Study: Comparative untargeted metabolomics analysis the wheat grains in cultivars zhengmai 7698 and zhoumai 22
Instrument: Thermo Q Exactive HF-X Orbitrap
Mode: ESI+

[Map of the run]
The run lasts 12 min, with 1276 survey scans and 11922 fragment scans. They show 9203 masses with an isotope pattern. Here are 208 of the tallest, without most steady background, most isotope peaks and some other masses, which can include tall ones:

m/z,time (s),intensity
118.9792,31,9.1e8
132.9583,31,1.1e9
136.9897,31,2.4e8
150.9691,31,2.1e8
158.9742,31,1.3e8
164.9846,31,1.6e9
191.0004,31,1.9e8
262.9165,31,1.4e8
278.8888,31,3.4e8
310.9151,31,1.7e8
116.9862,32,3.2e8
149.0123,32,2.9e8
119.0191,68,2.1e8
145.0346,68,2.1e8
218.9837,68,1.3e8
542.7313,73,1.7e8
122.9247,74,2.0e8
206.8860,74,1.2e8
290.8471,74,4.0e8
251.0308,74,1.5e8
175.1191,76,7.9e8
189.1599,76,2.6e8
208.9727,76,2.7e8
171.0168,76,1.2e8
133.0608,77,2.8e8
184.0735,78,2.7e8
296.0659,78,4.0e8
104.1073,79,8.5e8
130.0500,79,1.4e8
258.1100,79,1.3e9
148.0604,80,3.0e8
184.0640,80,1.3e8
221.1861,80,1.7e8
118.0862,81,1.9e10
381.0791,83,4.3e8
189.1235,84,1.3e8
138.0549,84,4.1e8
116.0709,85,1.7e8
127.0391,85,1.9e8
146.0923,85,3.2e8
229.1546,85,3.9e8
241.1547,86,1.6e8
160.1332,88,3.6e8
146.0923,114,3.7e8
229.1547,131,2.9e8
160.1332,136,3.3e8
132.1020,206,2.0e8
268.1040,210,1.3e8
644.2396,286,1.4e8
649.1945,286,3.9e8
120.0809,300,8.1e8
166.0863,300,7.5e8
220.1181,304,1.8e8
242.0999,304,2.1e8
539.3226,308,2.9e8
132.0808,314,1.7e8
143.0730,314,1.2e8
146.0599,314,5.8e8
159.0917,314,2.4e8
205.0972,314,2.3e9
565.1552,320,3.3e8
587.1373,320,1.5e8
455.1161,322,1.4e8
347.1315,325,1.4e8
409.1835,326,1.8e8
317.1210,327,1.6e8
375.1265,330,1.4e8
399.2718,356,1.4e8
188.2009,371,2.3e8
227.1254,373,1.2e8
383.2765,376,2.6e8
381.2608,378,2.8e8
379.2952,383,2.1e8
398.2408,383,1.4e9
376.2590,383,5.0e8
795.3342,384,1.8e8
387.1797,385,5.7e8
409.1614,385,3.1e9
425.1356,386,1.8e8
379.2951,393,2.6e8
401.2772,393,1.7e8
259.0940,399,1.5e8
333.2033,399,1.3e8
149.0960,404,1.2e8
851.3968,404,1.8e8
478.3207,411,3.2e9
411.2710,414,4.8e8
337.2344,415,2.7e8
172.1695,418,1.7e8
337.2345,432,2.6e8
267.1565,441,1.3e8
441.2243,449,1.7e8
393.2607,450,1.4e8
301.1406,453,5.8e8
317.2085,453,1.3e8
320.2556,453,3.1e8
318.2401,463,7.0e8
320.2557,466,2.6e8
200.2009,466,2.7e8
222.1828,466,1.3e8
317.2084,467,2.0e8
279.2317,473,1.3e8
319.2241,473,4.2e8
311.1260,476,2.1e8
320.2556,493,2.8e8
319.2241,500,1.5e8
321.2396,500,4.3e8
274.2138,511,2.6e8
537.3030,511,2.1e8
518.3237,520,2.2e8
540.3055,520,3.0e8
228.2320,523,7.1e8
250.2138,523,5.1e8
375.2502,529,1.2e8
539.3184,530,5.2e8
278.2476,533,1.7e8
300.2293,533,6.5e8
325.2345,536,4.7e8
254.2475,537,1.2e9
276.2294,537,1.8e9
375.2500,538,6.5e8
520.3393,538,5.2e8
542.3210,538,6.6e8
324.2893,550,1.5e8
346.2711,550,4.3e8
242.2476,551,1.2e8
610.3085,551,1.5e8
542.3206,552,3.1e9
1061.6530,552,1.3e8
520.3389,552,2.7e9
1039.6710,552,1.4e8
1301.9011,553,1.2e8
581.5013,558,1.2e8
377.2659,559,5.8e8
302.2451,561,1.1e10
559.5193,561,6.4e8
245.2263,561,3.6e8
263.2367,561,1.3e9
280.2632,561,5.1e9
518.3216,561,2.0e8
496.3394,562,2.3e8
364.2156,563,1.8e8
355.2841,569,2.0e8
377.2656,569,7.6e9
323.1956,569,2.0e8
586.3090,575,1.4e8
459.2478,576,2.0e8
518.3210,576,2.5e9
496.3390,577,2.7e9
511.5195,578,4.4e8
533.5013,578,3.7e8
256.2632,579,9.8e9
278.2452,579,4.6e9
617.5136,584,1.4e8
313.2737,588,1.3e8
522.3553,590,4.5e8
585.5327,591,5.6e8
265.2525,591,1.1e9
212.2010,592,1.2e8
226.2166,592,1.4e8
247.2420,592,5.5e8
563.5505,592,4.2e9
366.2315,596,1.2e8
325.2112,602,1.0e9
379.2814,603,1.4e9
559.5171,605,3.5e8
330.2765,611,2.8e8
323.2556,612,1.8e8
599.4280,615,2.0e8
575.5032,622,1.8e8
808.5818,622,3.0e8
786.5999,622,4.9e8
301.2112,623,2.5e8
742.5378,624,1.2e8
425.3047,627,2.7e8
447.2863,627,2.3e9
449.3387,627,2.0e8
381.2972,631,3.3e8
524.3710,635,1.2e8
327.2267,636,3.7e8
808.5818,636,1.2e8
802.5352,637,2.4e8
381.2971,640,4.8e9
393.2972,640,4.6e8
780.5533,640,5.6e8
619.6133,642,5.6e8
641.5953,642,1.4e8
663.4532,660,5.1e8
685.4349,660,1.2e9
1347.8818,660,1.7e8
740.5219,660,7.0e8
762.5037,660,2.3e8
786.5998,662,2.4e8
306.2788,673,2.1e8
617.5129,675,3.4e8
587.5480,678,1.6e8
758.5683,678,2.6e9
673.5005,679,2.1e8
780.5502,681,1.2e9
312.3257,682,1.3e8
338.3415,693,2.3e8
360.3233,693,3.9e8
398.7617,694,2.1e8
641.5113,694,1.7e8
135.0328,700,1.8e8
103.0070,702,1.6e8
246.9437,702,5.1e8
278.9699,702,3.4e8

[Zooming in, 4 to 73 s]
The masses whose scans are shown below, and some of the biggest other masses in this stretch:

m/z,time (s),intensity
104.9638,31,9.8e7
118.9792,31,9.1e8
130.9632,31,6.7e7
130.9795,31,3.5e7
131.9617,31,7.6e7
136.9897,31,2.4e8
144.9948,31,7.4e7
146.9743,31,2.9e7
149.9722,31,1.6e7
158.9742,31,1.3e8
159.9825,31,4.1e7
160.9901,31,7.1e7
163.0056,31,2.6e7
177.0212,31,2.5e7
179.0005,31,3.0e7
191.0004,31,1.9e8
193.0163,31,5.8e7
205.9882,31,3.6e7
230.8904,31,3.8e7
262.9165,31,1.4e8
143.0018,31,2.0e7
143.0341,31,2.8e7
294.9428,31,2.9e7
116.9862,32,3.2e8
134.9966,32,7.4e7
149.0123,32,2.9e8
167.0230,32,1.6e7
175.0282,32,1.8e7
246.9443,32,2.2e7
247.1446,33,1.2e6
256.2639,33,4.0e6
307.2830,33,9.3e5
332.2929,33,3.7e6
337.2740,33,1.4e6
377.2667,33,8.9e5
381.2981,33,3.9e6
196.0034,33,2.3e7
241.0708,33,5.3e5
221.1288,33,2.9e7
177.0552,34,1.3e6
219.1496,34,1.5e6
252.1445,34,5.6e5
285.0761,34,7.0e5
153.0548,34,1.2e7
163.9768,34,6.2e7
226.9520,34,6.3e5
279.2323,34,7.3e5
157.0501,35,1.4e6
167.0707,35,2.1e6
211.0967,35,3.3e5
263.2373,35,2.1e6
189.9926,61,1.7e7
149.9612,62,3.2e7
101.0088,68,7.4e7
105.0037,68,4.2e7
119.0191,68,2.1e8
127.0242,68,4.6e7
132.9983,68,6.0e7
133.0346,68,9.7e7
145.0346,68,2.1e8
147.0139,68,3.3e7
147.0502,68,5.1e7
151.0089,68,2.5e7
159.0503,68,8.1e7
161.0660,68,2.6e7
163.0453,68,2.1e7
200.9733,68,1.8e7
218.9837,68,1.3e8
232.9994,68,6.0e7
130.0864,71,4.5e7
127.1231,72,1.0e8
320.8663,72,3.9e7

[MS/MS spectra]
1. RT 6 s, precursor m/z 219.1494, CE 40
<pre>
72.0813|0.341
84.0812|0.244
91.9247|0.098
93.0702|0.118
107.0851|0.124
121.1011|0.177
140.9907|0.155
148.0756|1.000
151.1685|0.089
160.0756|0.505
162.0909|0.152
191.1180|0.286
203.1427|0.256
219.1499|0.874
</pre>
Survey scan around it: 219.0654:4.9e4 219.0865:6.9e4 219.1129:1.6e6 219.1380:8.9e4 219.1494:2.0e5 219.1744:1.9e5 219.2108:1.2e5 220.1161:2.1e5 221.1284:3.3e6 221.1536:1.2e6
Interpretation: Likely formula C13H18N2O ([M+H]+, ion C13H19N2O+).
Assigned peaks: m/z 72.0813 C4H10N+ | m/z 84.0812 C5H10N+ | m/z 93.0702 C7H9+ | m/z 107.0851 C8H11+ | m/z 121.1011 C9H13+ (loss of C4H6N2O) | m/z 148.0756 C9H10NO+ (loss of C4H9N) | m/z 160.0756 C10H10NO+ (loss of C3H9N) | m/z 162.0909 C10H12NO+ (loss of C3H7N) | m/z 191.1180 C11H15N2O+ (loss of C2H4) | m/z 219.1499 precursor
Structure candidates for C13H18N2O [M+H]+, most likely first: 0.10 CCN1CC2CC(C1)c1cccc(=O)n1C2 | 0.90 something else

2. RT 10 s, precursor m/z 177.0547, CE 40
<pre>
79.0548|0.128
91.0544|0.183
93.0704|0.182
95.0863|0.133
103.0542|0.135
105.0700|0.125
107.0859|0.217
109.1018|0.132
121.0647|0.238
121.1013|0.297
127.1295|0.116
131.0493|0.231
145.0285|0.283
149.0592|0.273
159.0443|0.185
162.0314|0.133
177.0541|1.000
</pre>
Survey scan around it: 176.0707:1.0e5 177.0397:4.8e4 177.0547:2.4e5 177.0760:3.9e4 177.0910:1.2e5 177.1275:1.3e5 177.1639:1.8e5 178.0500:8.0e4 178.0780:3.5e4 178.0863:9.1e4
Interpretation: The ion is C10H9O3+. The spectrum may be mixed.
Assigned peaks: m/z 79.0548 C6H7+ (loss of C4H2O3) | m/z 91.0544 C7H7+ (loss of C3H2O3) | m/z 93.0704 C7H9+ (loss of C3O3) | m/z 103.0542 C8H7+ (loss of C2H2O3) | m/z 105.0700 C8H9+ (loss of C2O3) | m/z 121.0647 C8H9O+ (loss of C2O2) | m/z 131.0493 C9H7O+ (loss of CH2O2) | m/z 145.0285 C9H5O2+ (loss of CH4O) | m/z 149.0592 C9H9O2+ (loss of CO) | m/z 159.0443 C10H7O2+ (loss of H2O) | m/z 162.0314 C9H6O3+• | m/z 177.0541 precursor

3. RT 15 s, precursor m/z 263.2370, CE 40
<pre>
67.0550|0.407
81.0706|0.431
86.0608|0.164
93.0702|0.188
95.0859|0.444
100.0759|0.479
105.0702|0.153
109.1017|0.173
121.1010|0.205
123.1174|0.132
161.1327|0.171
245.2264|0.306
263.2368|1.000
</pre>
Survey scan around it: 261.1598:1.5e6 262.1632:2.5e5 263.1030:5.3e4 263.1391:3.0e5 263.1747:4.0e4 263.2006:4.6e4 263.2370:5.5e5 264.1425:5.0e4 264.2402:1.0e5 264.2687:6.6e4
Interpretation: The ion is C18H31O+. The spectrum may be mixed.
Assigned peaks: m/z 67.0550 C5H7+ | m/z 81.0706 C6H9+ | m/z 93.0702 C7H9+ | m/z 95.0859 C7H11+ | m/z 105.0702 C8H9+ | m/z 109.1017 C8H13+ | m/z 121.1010 C9H13+ | m/z 123.1174 C9H15+ | m/z 161.1327 C12H17+ | m/z 245.2264 C18H29+ (loss of H2O) | m/z 263.2368 precursor

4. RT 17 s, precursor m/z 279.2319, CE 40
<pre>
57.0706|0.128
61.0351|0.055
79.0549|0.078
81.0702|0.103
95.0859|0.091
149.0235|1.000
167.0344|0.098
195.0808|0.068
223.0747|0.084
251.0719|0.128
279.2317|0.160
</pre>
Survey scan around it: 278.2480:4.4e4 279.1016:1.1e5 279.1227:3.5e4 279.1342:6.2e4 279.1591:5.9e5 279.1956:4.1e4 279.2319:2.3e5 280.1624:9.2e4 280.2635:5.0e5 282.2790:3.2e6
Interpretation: The ion is C18H31O2+. A better scan would help confirm this. Much of the strong signal is not assigned to this ion. The spectrum may be mixed.

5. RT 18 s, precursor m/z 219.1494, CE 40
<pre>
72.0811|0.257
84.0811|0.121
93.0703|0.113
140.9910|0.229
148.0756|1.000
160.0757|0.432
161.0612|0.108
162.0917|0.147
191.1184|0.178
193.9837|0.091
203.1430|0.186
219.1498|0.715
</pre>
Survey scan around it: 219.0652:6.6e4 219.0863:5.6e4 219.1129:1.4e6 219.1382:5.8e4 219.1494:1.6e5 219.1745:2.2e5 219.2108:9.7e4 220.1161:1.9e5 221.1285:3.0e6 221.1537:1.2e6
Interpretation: Likely formula C13H18N2O ([M+H]+, ion C13H19N2O+).
Assigned peaks: m/z 72.0811 C4H10N+ | m/z 84.0811 C5H10N+ | m/z 93.0703 C7H9+ | m/z 148.0756 C9H10NO+ (loss of C4H9N) | m/z 160.0757 C10H10NO+ (loss of C3H9N) | m/z 162.0917 C10H12NO+ (loss of C3H7N) | m/z 191.1184 C11H15N2O+ (loss of C2H4) | m/z 219.1498 precursor
Structure candidates for C13H18N2O [M+H]+, most likely first: 0.10 CCN1CC2CC(C1)c1cccc(=O)n1C2 | 0.90 something else

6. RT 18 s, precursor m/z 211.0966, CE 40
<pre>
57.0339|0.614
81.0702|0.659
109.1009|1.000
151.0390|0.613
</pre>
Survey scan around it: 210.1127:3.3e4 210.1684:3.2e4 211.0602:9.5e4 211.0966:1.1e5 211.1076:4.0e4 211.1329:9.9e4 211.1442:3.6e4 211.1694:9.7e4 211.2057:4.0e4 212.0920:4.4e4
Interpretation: The ion is C11H15O4+.
Assigned peaks: m/z 57.0339 C3H5O+ | m/z 81.0702 C6H9+ | m/z 109.1009 C8H13+ | m/z 151.0390 C8H7O3+ (loss of C3H8O)

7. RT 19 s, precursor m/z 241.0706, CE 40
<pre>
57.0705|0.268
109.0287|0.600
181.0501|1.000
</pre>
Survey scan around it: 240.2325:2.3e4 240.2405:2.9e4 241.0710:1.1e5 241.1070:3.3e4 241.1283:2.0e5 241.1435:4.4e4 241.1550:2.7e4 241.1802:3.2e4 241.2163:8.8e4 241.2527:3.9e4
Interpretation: The ion is C11H13O6+.
Assigned peaks: m/z 57.0705 C4H9+ | m/z 109.0287 C6H5O2+ | m/z 181.0501 C9H9O4+ (loss of C2H4O2)
Structure candidates for C11H12O6 [M+H]+, most likely first: 0.14 COC(=O)C1=CC(OC)(OC(C)=O)C(=O)C=C1 | 0.07 methyl 2-(3-acetyl-2-methoxy-6-oxopyran-4-yl)acetate, COC(=O)Cc1cc(=O)oc(OC)c1C(C)=O | 0.05 Fusarilactone B, COc1cc(=O)oc(C(C)=O)c1COC(C)=O | 0.04 COC1=C(OC)C(=O)C(COC(C)=O)=CC1=O | 0.03 5-(2-carboxyethyl)-4-hydroxy-2-methoxybenzoic acid, COc1cc(O)c(CCC(=O)O)cc1C(=O)O | 0.67 something else

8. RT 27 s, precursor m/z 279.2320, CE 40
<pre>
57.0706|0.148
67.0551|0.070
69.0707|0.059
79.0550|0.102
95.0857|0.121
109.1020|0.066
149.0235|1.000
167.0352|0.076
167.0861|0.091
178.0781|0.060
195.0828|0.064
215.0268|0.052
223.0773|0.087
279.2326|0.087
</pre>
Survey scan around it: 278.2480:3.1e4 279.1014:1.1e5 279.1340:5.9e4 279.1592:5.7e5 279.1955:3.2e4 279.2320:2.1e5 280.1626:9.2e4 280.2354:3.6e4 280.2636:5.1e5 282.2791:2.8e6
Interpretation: Tentative composition C18H31O2+. A better scan would help confirm this. Much of the strong signal is not assigned to this ion. The spectrum may be mixed.

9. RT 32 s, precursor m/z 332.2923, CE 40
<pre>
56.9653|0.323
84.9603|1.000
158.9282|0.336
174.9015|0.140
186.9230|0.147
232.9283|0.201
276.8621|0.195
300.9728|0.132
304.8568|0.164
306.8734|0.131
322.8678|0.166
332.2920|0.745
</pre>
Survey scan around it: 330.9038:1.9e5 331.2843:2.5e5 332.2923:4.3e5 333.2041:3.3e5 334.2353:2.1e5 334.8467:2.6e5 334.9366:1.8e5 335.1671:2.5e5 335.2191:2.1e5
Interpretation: Tentative composition C20H39NNaO+. This ion alone may not settle the call. Much of the strong signal is not assigned to this ion.

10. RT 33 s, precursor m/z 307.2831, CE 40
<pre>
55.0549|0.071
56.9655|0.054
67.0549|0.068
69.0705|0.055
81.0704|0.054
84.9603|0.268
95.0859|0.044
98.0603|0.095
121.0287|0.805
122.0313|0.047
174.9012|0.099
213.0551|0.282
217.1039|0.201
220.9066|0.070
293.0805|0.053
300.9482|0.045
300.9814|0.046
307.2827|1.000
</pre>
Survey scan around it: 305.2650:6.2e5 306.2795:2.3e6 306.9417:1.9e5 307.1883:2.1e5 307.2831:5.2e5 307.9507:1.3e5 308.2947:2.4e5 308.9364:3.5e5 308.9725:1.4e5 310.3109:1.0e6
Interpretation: Small ions: 98.0603 C5H8NO+, 95.0859 C7H11+, 81.0704 C6H9+, 69.0705 C5H9+, 67.0549 C5H7+, 55.0549 C4H7+. The spectrum may be mixed.

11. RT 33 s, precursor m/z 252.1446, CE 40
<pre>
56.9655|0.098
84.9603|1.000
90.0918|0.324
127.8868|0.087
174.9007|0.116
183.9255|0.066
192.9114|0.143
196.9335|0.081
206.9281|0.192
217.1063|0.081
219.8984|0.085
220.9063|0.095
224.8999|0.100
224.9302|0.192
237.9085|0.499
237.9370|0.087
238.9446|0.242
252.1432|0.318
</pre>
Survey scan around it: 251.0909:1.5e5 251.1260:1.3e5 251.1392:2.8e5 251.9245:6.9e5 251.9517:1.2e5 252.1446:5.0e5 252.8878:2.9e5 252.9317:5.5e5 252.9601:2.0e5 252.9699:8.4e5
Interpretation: Mass differences fit C6H10O5 to 90.0918. Small ions: 90.0918 C4H12NO+. The spectrum may be mixed.

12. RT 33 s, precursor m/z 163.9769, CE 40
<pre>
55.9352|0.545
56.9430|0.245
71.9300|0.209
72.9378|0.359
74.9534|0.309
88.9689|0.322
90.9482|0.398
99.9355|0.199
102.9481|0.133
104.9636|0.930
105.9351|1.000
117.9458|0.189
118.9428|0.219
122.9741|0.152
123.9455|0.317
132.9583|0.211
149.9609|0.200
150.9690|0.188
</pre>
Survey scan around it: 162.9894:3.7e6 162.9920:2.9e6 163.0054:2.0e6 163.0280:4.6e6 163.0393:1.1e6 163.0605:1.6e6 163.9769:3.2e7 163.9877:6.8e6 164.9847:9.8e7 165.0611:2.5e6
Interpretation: Reads as inorganic or metal-containing ion.

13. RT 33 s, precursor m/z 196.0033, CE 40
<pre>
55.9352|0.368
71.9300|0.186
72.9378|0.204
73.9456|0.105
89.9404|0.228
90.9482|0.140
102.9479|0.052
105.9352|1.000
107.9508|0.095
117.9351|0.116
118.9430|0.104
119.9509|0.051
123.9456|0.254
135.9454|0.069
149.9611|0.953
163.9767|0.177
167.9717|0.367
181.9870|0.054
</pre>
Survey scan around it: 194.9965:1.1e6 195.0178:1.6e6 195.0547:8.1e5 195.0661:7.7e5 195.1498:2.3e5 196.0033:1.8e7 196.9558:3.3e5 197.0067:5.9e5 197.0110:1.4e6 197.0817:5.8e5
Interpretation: Reads as inorganic or metal-containing ion.

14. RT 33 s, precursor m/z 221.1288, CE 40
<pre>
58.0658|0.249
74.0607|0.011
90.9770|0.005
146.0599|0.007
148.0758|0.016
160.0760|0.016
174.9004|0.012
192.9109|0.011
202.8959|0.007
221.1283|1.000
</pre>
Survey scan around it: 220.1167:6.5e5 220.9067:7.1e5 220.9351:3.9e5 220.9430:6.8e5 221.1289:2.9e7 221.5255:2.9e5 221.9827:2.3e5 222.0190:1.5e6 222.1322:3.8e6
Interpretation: [M+H]+ of C12H16N2O2; a weak lead is O=c1cccc2n1CC1CC2CN(CO)C1 or something close to it.
Assigned peaks: m/z 58.0658 C3H8N+ | m/z 74.0607 C3H8NO+ | m/z 148.0758 C9H10NO+ (loss of C3H7NO) | m/z 160.0760 C10H10NO+ (loss of C2H7NO) | m/z 221.1283 precursor
Structure candidates for C12H16N2O2 [M+H]+, most likely first: 0.39 O=c1cccc2n1CC1CC2CN(CO)C1 | 0.06 CN1CC2CC(C1)C(O)n1c2cccc1=O | 0.55 something else

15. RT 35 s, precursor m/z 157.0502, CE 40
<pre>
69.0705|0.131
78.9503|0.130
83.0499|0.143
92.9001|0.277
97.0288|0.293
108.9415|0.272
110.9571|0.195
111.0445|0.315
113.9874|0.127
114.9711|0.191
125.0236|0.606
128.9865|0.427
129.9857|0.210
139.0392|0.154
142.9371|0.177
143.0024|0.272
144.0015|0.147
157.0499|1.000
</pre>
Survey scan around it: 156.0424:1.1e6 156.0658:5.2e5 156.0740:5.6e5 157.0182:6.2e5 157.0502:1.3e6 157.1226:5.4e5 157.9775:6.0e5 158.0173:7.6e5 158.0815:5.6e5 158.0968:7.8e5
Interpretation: The ion is C7H9O4+. The spectrum may be mixed.

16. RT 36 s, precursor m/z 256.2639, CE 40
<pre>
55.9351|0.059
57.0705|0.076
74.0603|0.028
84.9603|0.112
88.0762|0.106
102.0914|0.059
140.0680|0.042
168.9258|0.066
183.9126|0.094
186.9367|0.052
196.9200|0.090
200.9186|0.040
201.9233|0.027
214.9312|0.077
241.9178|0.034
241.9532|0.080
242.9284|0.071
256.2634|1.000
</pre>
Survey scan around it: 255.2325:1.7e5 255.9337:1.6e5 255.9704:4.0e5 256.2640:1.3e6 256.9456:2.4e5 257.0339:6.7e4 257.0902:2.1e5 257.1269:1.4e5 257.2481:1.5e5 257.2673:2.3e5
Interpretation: Tentative composition C16H34NO+.

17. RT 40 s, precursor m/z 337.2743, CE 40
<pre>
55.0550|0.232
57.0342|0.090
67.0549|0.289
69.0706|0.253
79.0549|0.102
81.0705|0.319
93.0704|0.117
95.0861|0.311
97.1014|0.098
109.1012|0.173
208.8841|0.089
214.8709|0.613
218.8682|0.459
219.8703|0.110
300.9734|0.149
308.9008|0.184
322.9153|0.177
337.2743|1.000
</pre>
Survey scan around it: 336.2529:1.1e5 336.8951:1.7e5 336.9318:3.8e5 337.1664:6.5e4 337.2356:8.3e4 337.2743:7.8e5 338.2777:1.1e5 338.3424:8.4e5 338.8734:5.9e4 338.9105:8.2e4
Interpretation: Tentative composition C21H37O3+.
Assigned peaks: m/z 55.0550 C4H7+ | m/z 57.0342 C3H5O+ | m/z 67.0549 C5H7+ | m/z 69.0706 C5H9+ | m/z 79.0549 C6H7+ | m/z 81.0705 C6H9+ | m/z 93.0704 C7H9+ | m/z 95.0861 C7H11+ | m/z 97.1014 C7H13+ | m/z 109.1012 C8H13+ | m/z 337.2743 precursor

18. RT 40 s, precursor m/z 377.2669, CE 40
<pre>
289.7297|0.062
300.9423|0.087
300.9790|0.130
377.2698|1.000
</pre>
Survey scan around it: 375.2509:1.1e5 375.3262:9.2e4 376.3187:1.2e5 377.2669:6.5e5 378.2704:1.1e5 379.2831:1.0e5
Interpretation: Tentative composition C23H37O4+. May be an in-source fragment.

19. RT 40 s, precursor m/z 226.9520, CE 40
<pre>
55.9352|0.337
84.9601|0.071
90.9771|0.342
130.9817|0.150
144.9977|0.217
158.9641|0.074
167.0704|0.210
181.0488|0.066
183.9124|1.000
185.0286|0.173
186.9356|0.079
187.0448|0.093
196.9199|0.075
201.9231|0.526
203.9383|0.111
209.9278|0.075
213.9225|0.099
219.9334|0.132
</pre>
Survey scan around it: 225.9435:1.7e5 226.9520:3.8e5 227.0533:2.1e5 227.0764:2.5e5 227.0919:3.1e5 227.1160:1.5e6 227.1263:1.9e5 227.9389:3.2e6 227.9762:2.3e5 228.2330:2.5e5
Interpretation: Reads as salt cluster ion. The spectrum may be mixed.

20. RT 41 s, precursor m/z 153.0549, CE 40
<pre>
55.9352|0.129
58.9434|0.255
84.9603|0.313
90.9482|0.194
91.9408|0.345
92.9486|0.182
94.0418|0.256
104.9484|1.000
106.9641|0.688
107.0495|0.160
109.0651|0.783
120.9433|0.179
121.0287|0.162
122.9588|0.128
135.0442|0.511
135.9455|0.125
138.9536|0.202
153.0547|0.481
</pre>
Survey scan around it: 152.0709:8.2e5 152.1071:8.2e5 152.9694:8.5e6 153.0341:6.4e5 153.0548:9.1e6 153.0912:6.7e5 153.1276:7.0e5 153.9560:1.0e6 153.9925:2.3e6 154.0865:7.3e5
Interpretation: Likely formula C8H8O3 ([M+H]+, ion C8H9O3+). Much of the strong signal is not assigned to this ion. The spectrum may be mixed.

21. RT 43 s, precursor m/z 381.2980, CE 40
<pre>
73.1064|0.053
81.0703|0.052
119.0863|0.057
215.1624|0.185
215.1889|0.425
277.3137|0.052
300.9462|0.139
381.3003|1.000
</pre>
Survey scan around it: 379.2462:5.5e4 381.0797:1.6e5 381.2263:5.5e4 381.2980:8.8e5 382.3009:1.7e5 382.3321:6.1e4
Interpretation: Small ions: 119.0863 C9H11+, 81.0703 C6H9+.

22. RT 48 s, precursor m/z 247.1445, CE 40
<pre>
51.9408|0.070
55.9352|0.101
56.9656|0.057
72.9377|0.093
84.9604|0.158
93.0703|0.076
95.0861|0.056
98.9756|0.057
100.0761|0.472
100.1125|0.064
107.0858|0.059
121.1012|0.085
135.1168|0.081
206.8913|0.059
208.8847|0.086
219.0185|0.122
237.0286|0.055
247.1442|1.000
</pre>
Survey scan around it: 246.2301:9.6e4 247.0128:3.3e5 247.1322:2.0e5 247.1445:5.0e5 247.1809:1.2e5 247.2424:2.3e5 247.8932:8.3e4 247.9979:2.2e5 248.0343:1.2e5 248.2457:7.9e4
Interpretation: Small ions: 135.1168 C10H15+, 121.1012 C9H13+, 107.0858 C8H11+, 100.1125 C6H14N+, 100.0761 C5H10NO+, 95.0861 C7H11+, 93.0703 C7H9+. The spectrum may be mixed.

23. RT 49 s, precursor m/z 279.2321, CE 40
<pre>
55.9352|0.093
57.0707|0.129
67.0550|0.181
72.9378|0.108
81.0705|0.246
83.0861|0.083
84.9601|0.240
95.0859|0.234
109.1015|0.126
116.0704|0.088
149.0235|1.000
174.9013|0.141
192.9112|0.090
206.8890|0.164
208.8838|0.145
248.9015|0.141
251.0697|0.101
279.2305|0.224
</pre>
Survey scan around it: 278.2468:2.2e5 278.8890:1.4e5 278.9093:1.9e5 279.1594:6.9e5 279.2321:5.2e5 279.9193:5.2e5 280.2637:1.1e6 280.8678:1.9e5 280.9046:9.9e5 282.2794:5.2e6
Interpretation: The ion is C18H31O2+. Much of the strong signal is not assigned to this ion. The spectrum may be mixed.

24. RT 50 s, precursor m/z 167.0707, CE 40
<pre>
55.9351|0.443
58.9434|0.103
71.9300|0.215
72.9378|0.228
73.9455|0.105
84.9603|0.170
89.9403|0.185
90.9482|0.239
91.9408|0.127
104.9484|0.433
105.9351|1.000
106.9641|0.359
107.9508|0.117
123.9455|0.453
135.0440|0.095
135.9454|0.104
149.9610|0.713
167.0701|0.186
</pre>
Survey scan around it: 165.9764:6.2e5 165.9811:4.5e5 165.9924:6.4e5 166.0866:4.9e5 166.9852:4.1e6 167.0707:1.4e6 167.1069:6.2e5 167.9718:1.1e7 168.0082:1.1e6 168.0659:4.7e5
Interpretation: Reads as inorganic or metal-containing ion. The spectrum may be mixed.

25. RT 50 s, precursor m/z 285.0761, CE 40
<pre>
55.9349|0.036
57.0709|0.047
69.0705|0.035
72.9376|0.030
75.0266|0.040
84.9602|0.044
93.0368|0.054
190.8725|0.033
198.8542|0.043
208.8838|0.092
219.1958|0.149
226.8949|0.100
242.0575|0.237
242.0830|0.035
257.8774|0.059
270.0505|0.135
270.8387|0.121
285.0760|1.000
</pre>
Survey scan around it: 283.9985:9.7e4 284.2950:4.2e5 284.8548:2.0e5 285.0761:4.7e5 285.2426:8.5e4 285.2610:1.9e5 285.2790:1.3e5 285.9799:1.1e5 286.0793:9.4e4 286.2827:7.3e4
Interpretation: The ion is C16H13O5+. The spectrum may be mixed.

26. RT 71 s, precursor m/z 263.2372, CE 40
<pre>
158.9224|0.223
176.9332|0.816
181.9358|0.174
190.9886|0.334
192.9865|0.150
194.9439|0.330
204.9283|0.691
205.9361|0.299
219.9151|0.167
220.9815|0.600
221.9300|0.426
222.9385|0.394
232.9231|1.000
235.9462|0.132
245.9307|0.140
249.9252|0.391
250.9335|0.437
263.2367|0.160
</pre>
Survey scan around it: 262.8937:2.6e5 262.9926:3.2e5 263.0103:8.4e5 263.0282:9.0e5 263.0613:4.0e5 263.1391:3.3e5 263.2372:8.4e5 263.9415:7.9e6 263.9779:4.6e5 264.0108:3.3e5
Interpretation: Reads as inorganic or metal-containing ion. The spectrum may be mixed.

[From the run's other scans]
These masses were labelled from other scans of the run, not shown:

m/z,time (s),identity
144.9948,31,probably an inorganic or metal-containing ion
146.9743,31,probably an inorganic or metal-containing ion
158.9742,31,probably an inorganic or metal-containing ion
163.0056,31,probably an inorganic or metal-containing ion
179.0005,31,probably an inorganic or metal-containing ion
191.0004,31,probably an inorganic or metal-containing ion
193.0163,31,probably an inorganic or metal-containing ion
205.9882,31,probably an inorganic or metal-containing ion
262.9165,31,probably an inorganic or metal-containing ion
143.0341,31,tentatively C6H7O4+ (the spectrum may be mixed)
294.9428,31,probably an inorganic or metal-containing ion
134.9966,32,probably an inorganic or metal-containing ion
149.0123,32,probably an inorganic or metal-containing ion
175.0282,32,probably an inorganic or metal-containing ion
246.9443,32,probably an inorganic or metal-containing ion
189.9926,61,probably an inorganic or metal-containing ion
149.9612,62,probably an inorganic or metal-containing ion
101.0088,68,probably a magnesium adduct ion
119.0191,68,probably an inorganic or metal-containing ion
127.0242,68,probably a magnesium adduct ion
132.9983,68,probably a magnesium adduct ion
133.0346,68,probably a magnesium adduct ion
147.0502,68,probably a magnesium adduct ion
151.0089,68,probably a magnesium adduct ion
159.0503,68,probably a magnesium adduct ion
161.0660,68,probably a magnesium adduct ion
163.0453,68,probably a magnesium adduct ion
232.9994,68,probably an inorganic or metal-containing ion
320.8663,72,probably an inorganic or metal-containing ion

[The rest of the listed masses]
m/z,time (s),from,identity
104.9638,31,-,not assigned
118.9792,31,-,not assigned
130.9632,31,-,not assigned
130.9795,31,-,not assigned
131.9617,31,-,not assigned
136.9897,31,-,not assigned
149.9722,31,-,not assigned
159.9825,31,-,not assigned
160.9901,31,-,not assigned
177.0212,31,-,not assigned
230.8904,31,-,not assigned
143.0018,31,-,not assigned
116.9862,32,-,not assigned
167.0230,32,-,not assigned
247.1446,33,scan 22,not assigned
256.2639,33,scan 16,tentatively C16H34NO+
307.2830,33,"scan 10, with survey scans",probably an isotope peak of 306.2795
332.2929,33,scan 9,tentatively C20H39NNaO+ (the spectrum may be mixed)
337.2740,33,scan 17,tentatively C21H37O3+
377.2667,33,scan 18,tentatively C23H37O4+
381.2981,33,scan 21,not assigned
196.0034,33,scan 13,probably an inorganic or metal-containing ion
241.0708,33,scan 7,C11H13O6+
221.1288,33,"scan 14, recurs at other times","tentatively O=c1cccc2n1CC1CC2CN(CO)C1 or an isomer, C12H16N2O2 [M+H]+ (perhaps background, or a peak's tail)"
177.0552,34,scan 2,C10H9O3+ (the spectrum may be mixed)
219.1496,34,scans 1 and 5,probably C13H18N2O [M+H]+
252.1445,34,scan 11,not assigned
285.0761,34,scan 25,probably C16H13O5+ (the spectrum may be mixed)
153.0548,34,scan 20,probably C8H8O3 [M+H]+ (the spectrum may be mixed)
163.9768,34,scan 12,probably an inorganic or metal-containing ion
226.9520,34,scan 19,probably a salt cluster ion
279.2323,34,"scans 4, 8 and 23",probably C18H31O2+ (the spectrum may be mixed)
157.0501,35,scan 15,probably C7H9O4+ (the spectrum may be mixed)
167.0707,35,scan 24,probably an inorganic or metal-containing ion
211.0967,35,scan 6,C11H15O4+
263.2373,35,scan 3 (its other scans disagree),C18H31O+ (the spectrum may be mixed)
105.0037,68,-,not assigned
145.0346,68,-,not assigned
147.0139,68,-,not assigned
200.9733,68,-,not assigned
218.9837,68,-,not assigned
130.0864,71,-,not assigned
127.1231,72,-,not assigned